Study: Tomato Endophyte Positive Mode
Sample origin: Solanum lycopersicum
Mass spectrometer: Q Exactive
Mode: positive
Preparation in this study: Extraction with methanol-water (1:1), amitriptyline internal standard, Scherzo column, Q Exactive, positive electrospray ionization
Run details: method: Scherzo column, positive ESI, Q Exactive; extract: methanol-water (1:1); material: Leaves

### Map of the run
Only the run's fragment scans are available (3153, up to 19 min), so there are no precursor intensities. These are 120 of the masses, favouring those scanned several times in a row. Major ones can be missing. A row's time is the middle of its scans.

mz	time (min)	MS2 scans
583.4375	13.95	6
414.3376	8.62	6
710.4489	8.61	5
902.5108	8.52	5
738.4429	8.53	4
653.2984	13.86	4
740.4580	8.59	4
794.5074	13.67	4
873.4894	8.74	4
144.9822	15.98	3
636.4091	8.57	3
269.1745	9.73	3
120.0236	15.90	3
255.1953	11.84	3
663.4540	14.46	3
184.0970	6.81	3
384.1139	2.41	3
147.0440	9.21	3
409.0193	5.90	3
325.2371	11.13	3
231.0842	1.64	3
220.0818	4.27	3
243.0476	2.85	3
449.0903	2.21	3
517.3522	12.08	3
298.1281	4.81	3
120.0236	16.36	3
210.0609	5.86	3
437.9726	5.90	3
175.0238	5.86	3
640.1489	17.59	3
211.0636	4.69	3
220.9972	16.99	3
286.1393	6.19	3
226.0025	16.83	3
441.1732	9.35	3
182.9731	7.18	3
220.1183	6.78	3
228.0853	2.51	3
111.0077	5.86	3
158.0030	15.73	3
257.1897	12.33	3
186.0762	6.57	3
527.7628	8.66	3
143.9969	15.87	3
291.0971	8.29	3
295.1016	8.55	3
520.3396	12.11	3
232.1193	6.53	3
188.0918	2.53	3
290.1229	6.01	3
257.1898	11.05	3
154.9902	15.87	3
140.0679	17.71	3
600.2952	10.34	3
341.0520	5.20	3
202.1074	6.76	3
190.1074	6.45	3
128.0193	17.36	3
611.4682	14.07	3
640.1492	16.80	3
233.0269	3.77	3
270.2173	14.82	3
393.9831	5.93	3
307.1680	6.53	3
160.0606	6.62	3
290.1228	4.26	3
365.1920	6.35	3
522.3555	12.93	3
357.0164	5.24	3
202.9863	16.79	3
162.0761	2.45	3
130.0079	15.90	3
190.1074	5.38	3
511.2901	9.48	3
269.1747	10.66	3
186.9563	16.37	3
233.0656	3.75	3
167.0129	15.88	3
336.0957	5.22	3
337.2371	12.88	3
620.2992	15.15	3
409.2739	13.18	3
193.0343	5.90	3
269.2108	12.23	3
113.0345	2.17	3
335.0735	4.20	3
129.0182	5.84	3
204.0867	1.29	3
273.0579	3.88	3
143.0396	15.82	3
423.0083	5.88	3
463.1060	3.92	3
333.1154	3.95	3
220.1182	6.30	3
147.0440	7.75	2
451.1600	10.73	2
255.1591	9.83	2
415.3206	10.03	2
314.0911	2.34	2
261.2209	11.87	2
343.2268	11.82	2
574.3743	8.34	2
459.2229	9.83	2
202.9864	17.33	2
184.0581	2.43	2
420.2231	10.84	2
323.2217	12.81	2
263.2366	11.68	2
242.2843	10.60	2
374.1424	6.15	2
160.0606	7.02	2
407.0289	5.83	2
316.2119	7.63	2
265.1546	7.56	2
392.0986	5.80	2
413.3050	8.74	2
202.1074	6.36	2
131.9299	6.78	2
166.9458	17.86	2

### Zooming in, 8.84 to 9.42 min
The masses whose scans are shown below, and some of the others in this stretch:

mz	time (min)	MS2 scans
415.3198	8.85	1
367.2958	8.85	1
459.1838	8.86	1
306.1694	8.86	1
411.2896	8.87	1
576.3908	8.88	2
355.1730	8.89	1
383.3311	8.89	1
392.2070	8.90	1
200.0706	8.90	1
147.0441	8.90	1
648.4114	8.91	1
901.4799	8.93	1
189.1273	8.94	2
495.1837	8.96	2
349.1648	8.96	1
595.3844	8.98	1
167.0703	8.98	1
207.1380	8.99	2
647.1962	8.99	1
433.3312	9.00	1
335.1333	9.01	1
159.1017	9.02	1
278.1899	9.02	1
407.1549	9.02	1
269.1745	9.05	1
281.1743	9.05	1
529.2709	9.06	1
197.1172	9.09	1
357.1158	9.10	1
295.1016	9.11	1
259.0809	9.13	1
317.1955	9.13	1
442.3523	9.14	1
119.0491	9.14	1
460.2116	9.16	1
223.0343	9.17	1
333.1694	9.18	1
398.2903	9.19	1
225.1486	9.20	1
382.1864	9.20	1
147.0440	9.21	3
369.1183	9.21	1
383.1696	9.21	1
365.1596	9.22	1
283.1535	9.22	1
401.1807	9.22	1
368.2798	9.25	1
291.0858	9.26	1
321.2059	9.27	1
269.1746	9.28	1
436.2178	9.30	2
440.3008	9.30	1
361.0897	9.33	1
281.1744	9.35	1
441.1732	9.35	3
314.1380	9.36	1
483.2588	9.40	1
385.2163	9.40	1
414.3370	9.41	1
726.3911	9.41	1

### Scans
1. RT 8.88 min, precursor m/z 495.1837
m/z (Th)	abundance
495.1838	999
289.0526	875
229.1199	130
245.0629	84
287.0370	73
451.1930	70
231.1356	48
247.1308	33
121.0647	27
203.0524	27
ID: Likely formula C22H32O11 ([M+Na]+, ion C22H32NaO11+). Likely class: Prenol lipids.
Peak assignments:
  229.1199 C13H18NaO2+
  231.1356 C13H20NaO2+
  245.0629 C8H14NaO7+
  287.0370 C9H12NaO9+
  289.0526 C9H14NaO9+
  451.1930 C21H32NaO9+
  495.1838 C22H32NaO11+ (precursor)

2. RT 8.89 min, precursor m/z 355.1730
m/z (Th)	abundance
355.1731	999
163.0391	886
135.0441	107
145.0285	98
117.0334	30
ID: Ranked ion formulas (unconfirmed): C16H28NaO7+, score 0.64. The first would be C16H28O7 as [M+Na]+. If C16H28NaO7+: fragment formulas: 163.0391 C9H7O3+, 145.0285 C9H5O2+, 135.0441 C8H7O2+. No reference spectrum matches.

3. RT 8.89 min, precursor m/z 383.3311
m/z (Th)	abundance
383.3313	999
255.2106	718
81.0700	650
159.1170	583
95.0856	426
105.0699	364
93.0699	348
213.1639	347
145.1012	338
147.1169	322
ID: Composition C27H43O+; not identified further. Likely class: Steroids and steroid derivatives.
Peak assignments:
  81.0700 C6H9+
  93.0699 C7H9+
  95.0856 C7H11+
  105.0699 C8H9+
  145.1012 C11H13+
  147.1169 C11H15+
  159.1170 C12H15+
  213.1639 C16H21+
  255.2106 C19H27+
  383.3313 C27H43O+ (precursor)

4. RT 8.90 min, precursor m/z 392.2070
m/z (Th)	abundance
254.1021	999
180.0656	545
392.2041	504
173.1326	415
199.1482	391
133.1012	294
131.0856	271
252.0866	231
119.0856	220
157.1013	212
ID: Ranked ion formulas (unconfirmed): C21H30NO6+, score 0.84. The first would be C21H29NO6 as [M+H]+. If C21H30NO6+: fragments: 254.1021 C12H16NO5+, 252.0866 C12H14NO5+, 199.1482 C15H19+, 180.0656 C9H10NO3+, 173.1326 C13H17+, 157.1013 C12H13+, 133.1012 C10H13+, 131.0856 C10H11+, 119.0856 C9H11+. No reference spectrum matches.

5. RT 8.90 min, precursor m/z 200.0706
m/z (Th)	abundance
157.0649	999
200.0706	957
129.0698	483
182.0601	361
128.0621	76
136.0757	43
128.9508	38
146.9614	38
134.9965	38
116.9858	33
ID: Composition C12H10NO2+; not identified further.
Peak assignments:
  129.0698 C10H9+
  157.0649 C11H9O+
  182.0601 C12H8NO+
  200.0706 C12H10NO2+ (precursor)

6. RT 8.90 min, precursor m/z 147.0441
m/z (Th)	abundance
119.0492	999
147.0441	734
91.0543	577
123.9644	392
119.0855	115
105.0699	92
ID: Composition C9H7O2+; not identified further.
Peak assignments:
  91.0543 C7H7+
  119.0492 C8H7O+
  147.0441 C9H7O2+ (precursor)

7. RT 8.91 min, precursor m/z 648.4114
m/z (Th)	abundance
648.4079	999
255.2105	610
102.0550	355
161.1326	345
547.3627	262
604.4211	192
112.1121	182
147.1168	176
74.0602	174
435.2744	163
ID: Mass differences fit CO2 to 604.4211. Ranked ion formulas (unconfirmed): C36H58NO9+, score 0.86. If C36H58NO9+: fragments: 604.4211 C35H58NO7+, 547.3627 C32H51O7+, 435.2744 C25H39O6+, 255.2105 C19H27+, 161.1326 C12H17+, 147.1168 C11H15+, 112.1121 C7H14N+, 102.0550 C4H8NO2+, 74.0602 C3H8NO+. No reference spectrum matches.

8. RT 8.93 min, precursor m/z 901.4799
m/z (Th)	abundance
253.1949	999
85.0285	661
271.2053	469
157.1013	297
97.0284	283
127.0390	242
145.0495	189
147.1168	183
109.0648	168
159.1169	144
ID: Composition C45H73O18+; not identified further. Likely class: Steroids and steroid derivatives.
Peak assignments:
  85.0285 C4H5O2+
  97.0284 C5H5O2+
  109.0648 C7H9O+
  127.0390 C6H7O3+
  145.0495 C6H9O4+
  147.1168 C11H15+
  157.1013 C12H13+
  159.1169 C12H15+
  253.1949 C19H25+
  271.2053 C19H27O+

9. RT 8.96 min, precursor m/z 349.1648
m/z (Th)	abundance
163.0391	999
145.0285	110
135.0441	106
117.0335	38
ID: Tentative composition C19H25O6+.
Possible structures for C19H24O6 [M+H]+ (probability):
  CC1CC(OC(=O)C=Cc2ccc(O)c(O)c2)(C(=O)O)CC(C)C1C: 0.07
  O=C(O)C=CCCCCCCCOC(=O)C=Cc1ccc(O)c(O)c1 (in silico): 0.04
  none of these: 0.89
Peak assignments:
  135.0441 C8H7O2+
  145.0285 C9H5O2+
  163.0391 C9H7O3+

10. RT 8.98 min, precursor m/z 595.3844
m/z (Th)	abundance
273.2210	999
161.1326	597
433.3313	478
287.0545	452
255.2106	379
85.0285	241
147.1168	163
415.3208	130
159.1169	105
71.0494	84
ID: Likely formula C33H54O9 ([M+H]+, ion C33H55O9+). Likely class: Steroids and steroid derivatives.
Peak assignments:
  71.0494 C4H7O+
  85.0285 C4H5O2+
  147.1168 C11H15+
  159.1169 C12H15+
  161.1326 C12H17+
  255.2106 C19H27+
  273.2210 C19H29O+
  287.0545 C15H11O6+
  415.3208 C27H43O3+
  433.3313 C27H45O4+

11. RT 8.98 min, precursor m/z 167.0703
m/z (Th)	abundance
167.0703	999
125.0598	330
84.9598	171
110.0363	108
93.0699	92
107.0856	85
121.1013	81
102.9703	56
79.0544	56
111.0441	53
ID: Likely formula C9H10O3 ([M+H]+, ion C9H11O3+).
Peak assignments:
  79.0544 C6H7+
  93.0699 C7H9+
  110.0363 C6H6O2+•
  111.0441 C6H7O2+
  125.0598 C7H9O2+
  167.0703 C9H11O3+ (precursor)

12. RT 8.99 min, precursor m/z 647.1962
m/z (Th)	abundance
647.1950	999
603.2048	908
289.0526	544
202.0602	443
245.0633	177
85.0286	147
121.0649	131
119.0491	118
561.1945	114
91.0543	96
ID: Likely formula C29H36O15 ([M+Na]+, ion C29H36NaO15+).
Possible structures for C29H36O15 [M+Na]+ (probability):
  COc1cc(C(OC2OC(COC(=O)CC(=O)O)C(O)C(O)C2O)C(CO)Oc2ccc(C=CCO)cc2OC)ccc1O (in silico): 0.17
  none of these: 0.83
Peak assignments:
  85.0286 C4H5O2+
  91.0543 C7H7+
  119.0491 C8H7O+
  121.0649 C8H9O+
  202.0602 C10H11NaO3+•
  245.0633 C8H14NaO7+
  289.0526 C9H14NaO9+
  561.1945 C26H34NaO12+
  603.2048 C28H36NaO13+
  647.1950 C29H36NaO15+ (precursor)

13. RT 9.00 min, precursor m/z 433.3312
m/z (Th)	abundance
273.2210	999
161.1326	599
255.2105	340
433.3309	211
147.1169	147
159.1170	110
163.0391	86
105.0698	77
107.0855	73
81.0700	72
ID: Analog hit: Tigogenin | CC1CCC2(OC1)OC1CC3C4CCC5CC(O)CCC5(C)C4CCC3(C)C1C2C | [M+H]+ | delta +15.9949 | +O. 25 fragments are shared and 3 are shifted. Ion C27H45O4+, neutral C27H44O4. Probably an extra oxygen (hydroxylated or oxidized form); the site is not known. The scaffold is a hypothesis.
Peak assignments:
  81.0700 C6H9+
  105.0698 C8H9+
  107.0855 C8H11+
  147.1169 C11H15+
  159.1170 C12H15+
  161.1326 C12H17+
  255.2105 C19H27+
  273.2210 C19H29O+
  433.3309 C27H45O4+ (precursor)

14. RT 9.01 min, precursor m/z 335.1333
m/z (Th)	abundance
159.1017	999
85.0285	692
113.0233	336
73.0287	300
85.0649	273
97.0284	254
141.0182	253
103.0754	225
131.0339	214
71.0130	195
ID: Composition C14H23O9+; not identified further.
Peak assignments:
  71.0130 C3H3O2+
  73.0287 C3H5O2+
  85.0285 C4H5O2+
  85.0649 C5H9O+
  97.0284 C5H5O2+
  103.0754 C5H11O2+
  113.0233 C5H5O3+
  131.0339 C5H7O4+
  141.0182 C6H5O4+
  159.1017 C8H15O3+

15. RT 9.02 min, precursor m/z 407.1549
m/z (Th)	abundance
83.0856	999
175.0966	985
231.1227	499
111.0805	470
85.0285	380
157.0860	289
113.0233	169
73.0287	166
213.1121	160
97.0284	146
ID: Composition C17H27O11+; not identified further.
Peak assignments:
  73.0287 C3H5O2+
  83.0856 C6H11+
  85.0285 C4H5O2+
  97.0284 C5H5O2+
  111.0805 C7H11O+
  113.0233 C5H5O3+
  157.0860 C8H13O3+
  175.0966 C8H15O4+
  213.1121 C11H17O4+
  231.1227 C11H19O5+

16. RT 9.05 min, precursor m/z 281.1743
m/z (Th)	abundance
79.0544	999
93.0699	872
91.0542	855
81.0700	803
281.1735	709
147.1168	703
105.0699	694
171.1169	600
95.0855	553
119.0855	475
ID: Composition C16H25O4+; not identified further.
Peak assignments:
  79.0544 C6H7+
  81.0700 C6H9+
  91.0542 C7H7+
  93.0699 C7H9+
  95.0855 C7H11+
  105.0699 C8H9+
  119.0855 C9H11+
  147.1168 C11H15+
  171.1169 C13H15+
  281.1735 C16H25O4+ (precursor)

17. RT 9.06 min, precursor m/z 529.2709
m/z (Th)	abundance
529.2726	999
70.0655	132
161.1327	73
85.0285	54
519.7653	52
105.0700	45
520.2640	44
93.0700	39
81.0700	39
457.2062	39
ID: Low-mass fragments fit 161.1327 C12H17+, 105.0700 C8H9+, 93.0700 C7H9+, 85.0285 C4H5O2+, 81.0700 C6H9+, 70.0655 C4H8N+. Often a marker: 70.0655 (proline immonium); isomers are possible. No formula scored well. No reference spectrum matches.

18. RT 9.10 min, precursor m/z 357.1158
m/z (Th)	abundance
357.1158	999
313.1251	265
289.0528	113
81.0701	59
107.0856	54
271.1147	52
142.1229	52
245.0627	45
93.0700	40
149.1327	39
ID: Likely formula C14H22O9 ([M+Na]+, ion C14H22NaO9+).
Peak assignments:
  81.0701 C6H9+
  93.0700 C7H9+
  107.0856 C8H11+
  149.1327 C11H17+
  245.0627 C8H14NaO7+
  271.1147 C11H20NaO6+
  289.0528 C9H14NaO9+
  313.1251 C13H22NaO7+
  357.1158 C14H22NaO9+ (precursor)

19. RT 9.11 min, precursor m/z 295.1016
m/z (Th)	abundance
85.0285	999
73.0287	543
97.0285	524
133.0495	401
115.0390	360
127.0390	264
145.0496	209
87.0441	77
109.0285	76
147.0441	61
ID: Composition C11H19O9+; not identified further.
Peak assignments:
  73.0287 C3H5O2+
  85.0285 C4H5O2+
  87.0441 C4H7O2+
  97.0285 C5H5O2+
  109.0285 C6H5O2+
  115.0390 C5H7O3+
  127.0390 C6H7O3+
  133.0495 C5H9O4+
  145.0496 C6H9O4+
  147.0441 C9H7O2+

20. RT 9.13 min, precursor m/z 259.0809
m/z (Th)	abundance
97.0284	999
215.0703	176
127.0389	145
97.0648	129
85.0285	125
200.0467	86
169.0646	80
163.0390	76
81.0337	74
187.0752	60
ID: Composition C11H15O7+; not identified further.
Possible structures (probability):
  Ranunculin, O=C1C=CC(COC2OC(CO)C(O)C(O)C2O)O1 as [M+H-H2O]+: 0.19
  O=CCC1OCC2OC3OC(CC=O)OC3C2O1 as [M+H]+: 0.09
  Protoanemonin hydrate glucoside, CC1(OC2OC(CO)C(O)C(O)C2O)C=CC(=O)O1 as [M+H-H2O]+: 0.03
  none of these: 0.69
Peak assignments:
  81.0337 C5H5O+
  85.0285 C4H5O2+
  97.0284 C5H5O2+
  97.0648 C6H9O+
  127.0389 C6H7O3+
  163.0390 C9H7O3+

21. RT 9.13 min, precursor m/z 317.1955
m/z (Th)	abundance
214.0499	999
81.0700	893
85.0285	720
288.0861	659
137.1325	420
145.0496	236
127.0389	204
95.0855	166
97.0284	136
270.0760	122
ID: Likely formula C16H28O6 ([M+H]+, ion C16H29O6+).
Peak assignments:
  81.0700 C6H9+
  85.0285 C4H5O2+
  95.0855 C7H11+
  97.0284 C5H5O2+
  127.0389 C6H7O3+
  137.1325 C10H17+
  145.0496 C6H9O4+

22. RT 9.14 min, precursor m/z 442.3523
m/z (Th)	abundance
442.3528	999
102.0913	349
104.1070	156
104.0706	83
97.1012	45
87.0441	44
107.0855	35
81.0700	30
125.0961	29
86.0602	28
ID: Composition C25H48NO5+; not identified further.
Peak assignments:
  81.0700 C6H9+
  86.0602 C4H8NO+
  87.0441 C4H7O2+
  97.1012 C7H13+
  102.0913 C5H12NO+
  104.0706 C4H10NO2+
  104.1070 C5H14NO+
  107.0855 C8H11+
  125.0961 C8H13O+
  442.3528 C25H48NO5+ (precursor)

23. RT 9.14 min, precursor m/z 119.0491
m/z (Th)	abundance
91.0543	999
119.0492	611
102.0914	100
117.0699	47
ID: Composition C8H7O+; not identified further.
Peak assignments:
  91.0543 C7H7+
  119.0492 C8H7O+ (precursor)

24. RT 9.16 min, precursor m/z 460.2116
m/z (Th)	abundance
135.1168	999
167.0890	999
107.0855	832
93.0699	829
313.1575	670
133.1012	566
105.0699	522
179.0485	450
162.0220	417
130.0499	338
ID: Tentative composition C20H34N3O7S+. Likely class: Carboxylic acids and derivatives.
Peak assignments:
  93.0699 C7H9+
  105.0699 C8H9+
  107.0855 C8H11+
  130.0499 C5H8NO3+
  133.1012 C10H13+
  135.1168 C10H15+
  162.0220 C5H8NO3S+
  167.0890 C10H15S+
  313.1575 C15H25N2O3S+

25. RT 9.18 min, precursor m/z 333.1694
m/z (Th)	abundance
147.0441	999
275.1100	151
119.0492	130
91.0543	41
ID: Composition C19H25O5+; not identified further. Likely class: Cinnamic acids and derivatives.
Peak assignments:
  91.0543 C7H7+
  119.0492 C8H7O+
  147.0441 C9H7O2+

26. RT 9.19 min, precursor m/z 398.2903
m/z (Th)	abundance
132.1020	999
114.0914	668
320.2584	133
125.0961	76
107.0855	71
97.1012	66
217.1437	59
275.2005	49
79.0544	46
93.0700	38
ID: Likely formula C22H39NO5 ([M+H]+, ion C22H40NO5+).
Peak assignments:
  79.0544 C6H7+
  97.1012 C7H13+
  107.0855 C8H11+
  114.0914 C6H12NO+
  125.0961 C8H13O+
  132.1020 C6H14NO2+
  217.1437 C11H21O4+
  320.2584 C20H34NO2+

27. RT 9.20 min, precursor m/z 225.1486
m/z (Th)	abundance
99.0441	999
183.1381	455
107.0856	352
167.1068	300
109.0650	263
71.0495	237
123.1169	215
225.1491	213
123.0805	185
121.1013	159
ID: Composition C13H21O3+; not identified further.
Peak assignments:
  71.0495 C4H7O+
  99.0441 C5H7O2+
  107.0856 C8H11+
  109.0650 C7H9O+
  121.1013 C9H13+
  123.0805 C8H11O+
  123.1169 C9H15+
  167.1068 C10H15O2+
  183.1381 C11H19O2+
  225.1491 C13H21O3+ (precursor)

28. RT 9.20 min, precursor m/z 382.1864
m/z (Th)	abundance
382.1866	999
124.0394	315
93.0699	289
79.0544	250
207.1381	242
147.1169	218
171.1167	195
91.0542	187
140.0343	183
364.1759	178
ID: Tentative composition C19H28NO7+.
Peak assignments:
  79.0544 C6H7+
  91.0542 C7H7+
  93.0699 C7H9+
  124.0394 C6H6NO2+
  140.0343 C6H6NO3+
  147.1169 C11H15+
  171.1167 C13H15+
  207.1381 C13H19O2+
  364.1759 C19H26NO6+
  382.1866 C19H28NO7+ (precursor)

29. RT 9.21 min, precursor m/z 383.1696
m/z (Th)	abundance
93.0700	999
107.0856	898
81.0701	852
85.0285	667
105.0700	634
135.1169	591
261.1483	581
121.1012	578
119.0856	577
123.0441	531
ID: Composition C19H27O8+; not identified further.
Peak assignments:
  81.0701 C6H9+
  85.0285 C4H5O2+
  93.0700 C7H9+
  105.0700 C8H9+
  107.0856 C8H11+
  119.0856 C9H11+
  121.1012 C9H13+
  123.0441 C7H7O2+
  135.1169 C10H15+
  261.1483 C16H21O3+

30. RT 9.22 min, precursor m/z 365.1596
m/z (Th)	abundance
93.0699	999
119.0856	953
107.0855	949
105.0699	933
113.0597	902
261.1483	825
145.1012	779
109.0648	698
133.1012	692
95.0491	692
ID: Composition C19H25O7+; not identified further.
Peak assignments:
  93.0699 C7H9+
  95.0491 C6H7O+
  105.0699 C8H9+
  107.0855 C8H11+
  109.0648 C7H9O+
  113.0597 C6H9O2+
  119.0856 C9H11+
  133.1012 C10H13+
  145.1012 C11H13+
  261.1483 C16H21O3+

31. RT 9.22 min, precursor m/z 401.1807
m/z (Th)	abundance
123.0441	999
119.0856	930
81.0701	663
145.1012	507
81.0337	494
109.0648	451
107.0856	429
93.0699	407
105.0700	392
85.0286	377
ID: Likely formula C19H28O9 ([M+H]+, ion C19H29O9+).
Peak assignments:
  81.0337 C5H5O+
  81.0701 C6H9+
  85.0286 C4H5O2+
  93.0699 C7H9+
  105.0700 C8H9+
  107.0856 C8H11+
  109.0648 C7H9O+
  119.0856 C9H11+
  123.0441 C7H7O2+
  145.1012 C11H13+

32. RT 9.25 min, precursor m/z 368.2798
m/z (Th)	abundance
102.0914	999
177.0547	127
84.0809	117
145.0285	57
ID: Composition C21H38NO4+; not identified further.
Peak assignments:
  84.0809 C5H10N+
  102.0914 C5H12NO+
  145.0285 C9H5O2+
  177.0547 C10H9O3+

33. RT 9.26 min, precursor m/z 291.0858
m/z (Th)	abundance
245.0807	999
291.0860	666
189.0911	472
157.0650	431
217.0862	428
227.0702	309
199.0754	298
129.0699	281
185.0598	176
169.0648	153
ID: Likely formula C15H14O6 ([M+H]+, ion C15H15O6+).
Peak assignments:
  129.0699 C10H9+
  157.0650 C11H9O+
  169.0648 C12H9O+
  185.0598 C12H9O2+
  189.0911 C12H13O2+
  199.0754 C13H11O2+
  217.0862 C13H13O3+
  227.0702 C14H11O3+
  245.0807 C14H13O4+
  291.0860 C15H15O6+ (precursor)

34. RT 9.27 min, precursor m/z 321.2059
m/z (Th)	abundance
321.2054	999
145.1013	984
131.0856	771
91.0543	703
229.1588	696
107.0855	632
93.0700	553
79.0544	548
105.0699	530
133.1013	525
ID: Likely formula C19H28O4 ([M+H]+, ion C19H29O4+).
Peak assignments:
  79.0544 C6H7+
  91.0543 C7H7+
  93.0700 C7H9+
  105.0699 C8H9+
  107.0855 C8H11+
  131.0856 C10H11+
  133.1013 C10H13+
  145.1013 C11H13+
  229.1588 C16H21O+
  321.2054 C19H29O4+ (precursor)

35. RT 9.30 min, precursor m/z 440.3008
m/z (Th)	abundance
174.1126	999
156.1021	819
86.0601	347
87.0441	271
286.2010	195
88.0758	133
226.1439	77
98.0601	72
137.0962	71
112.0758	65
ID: Tentative composition C24H42NO6+.
Peak assignments:
  86.0601 C4H8NO+
  87.0441 C4H7O2+
  88.0758 C4H10NO+
  98.0601 C5H8NO+
  112.0758 C6H10NO+
  137.0962 C9H13O+
  156.1021 C8H14NO2+
  174.1126 C8H16NO3+
  226.1439 C12H20NO3+
  286.2010 C15H28NO4+

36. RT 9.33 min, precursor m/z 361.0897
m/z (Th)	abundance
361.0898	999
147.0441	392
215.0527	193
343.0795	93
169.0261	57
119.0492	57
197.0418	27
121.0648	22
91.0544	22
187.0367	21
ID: Tentative: 1,3,4-trihydroxy-5-[(E)-3-(4-hydroxyphenyl)prop-2-enoyl]oxycyclohexane-1-carboxylic acid (C16H18O8, [M+Na]+), O=C(C=Cc1ccc(O)cc1)OC1CC(O)(C(=O)O)CC(O)C1O, or a close isomer. Compound class: Organic oxygen compounds / Organooxygen compounds.
Peak assignments:
  91.0544 C7H7+
  119.0492 C8H7O+
  147.0441 C9H7O2+
  169.0261 C9H6NaO2+
  187.0367 C9H8NaO3+
  197.0418 C7H10NaO5+
  215.0527 C7H12NaO6+
  343.0795 C16H16NaO7+
  361.0898 C16H18NaO8+ (precursor)

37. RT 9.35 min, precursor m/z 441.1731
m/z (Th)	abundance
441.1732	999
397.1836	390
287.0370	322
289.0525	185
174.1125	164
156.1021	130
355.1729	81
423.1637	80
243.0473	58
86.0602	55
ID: Likely formula C19H30O10 ([M+Na]+, ion C19H30NaO10+).
Peak assignments:
  243.0473 C8H12NaO7+
  287.0370 C9H12NaO9+
  289.0525 C9H14NaO9+
  355.1729 C16H28NaO7+
  397.1836 C18H30NaO8+
  423.1637 C19H28NaO9+
  441.1732 C19H30NaO10+ (precursor)

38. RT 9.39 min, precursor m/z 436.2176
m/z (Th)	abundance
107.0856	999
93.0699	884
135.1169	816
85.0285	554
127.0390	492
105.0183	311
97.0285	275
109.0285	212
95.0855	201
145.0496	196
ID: Comes out with scan 37, and together they fit one molecule, C19H30O10, as [M+Na]+ there and [M+NH4]+ here. The ion is then C19H34NO10+.
Possible structures for C19H30O10 [M+NH4]+ (probability):
  CC(C)C1=CC(OC2OC(COC(=O)CC(=O)O)C(O)C(O)C2O)C(C)(O)CC1: 0.11
  CC(C)C1=C(OC2OC(COC(=O)CC(=O)O)C(O)C(O)C2O)CC(C)(O)CC1: 0.04
  none of these: 0.85
Peak assignments:
  85.0285 C4H5O2+
  93.0699 C7H9+
  95.0855 C7H11+
  97.0285 C5H5O2+
  105.0183 C3H5O4+
  107.0856 C8H11+
  109.0285 C6H5O2+
  127.0390 C6H7O3+
  135.1169 C10H15+
  145.0496 C6H9O4+

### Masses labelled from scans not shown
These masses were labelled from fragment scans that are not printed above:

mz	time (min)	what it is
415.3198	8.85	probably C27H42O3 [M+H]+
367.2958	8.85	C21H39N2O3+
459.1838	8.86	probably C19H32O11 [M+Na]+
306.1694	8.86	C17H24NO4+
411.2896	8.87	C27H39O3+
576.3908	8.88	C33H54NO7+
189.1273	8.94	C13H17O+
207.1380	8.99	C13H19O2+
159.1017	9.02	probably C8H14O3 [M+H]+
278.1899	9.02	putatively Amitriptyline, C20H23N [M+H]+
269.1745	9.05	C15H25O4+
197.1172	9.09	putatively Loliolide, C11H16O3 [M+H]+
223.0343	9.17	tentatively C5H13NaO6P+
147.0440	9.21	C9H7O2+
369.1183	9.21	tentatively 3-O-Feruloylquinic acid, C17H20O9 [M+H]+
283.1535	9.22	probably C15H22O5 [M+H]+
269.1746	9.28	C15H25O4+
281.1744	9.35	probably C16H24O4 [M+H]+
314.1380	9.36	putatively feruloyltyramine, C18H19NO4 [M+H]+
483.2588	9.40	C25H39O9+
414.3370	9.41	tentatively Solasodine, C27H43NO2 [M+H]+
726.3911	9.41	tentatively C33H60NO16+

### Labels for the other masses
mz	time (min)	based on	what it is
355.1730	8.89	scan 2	unassigned
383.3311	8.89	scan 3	C27H43O+
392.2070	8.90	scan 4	unassigned
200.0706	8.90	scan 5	C12H10NO2+
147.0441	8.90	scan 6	C9H7O2+
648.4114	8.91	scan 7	unassigned
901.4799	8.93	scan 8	C45H73O18+
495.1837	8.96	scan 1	probably C22H32O11 [M+Na]+
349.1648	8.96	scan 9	tentatively C19H25O6+
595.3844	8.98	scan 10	probably C33H54O9 [M+H]+
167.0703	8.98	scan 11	probably C9H10O3 [M+H]+
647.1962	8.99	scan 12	probably C29H36O15 [M+Na]+
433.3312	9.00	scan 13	probably C27H44O4 [M+H]+
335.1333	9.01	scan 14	C14H23O9+
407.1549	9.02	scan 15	C17H27O11+
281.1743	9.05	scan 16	C16H25O4+
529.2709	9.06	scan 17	unassigned
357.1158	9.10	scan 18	probably C14H22O9 [M+Na]+
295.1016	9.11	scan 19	C11H19O9+
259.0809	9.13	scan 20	C11H15O7+
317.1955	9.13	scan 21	probably C16H28O6 [M+H]+
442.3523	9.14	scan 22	C25H48NO5+
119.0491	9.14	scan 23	C8H7O+
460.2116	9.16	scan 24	tentatively C20H34N3O7S+
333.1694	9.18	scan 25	C19H25O5+
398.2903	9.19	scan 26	probably C22H39NO5 [M+H]+
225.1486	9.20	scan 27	C13H21O3+
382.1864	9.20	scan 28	tentatively C19H28NO7+
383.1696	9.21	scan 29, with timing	probably [M+H-H2O]+ of the molecule that gives 401.1807 (C19H28O9)
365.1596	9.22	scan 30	C19H25O7+
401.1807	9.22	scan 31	probably C19H28O9 [M+H]+
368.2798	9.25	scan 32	C21H38NO4+
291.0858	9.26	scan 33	probably C15H14O6 [M+H]+
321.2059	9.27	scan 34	probably C19H28O4 [M+H]+
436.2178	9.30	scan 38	probably C19H30O10 [M+NH4]+
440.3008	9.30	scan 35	tentatively C24H42NO6+
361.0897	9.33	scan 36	tentatively 1,3,4-trihydroxy-5-[(E)-3-(4-hydroxyphenyl)prop-2-enoyl]oxycyclohexane-1-carboxylic acid or an isomer, C16H18O8 [M+Na]+
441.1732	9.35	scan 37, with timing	probably [M+Na]+ of the molecule that gives 436.2178 (C19H30O10)
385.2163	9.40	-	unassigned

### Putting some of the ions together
- At 9.22 min, 2 masses probably come from one molecule, C19H28O9: 401.1807 [M+H]+ and 383.1696 [M+H-H2O]+.
- At 9.30 min, 2 masses probably come from one molecule, C19H30O10: 436.2178 [M+NH4]+ and 441.1732 [M+Na]+.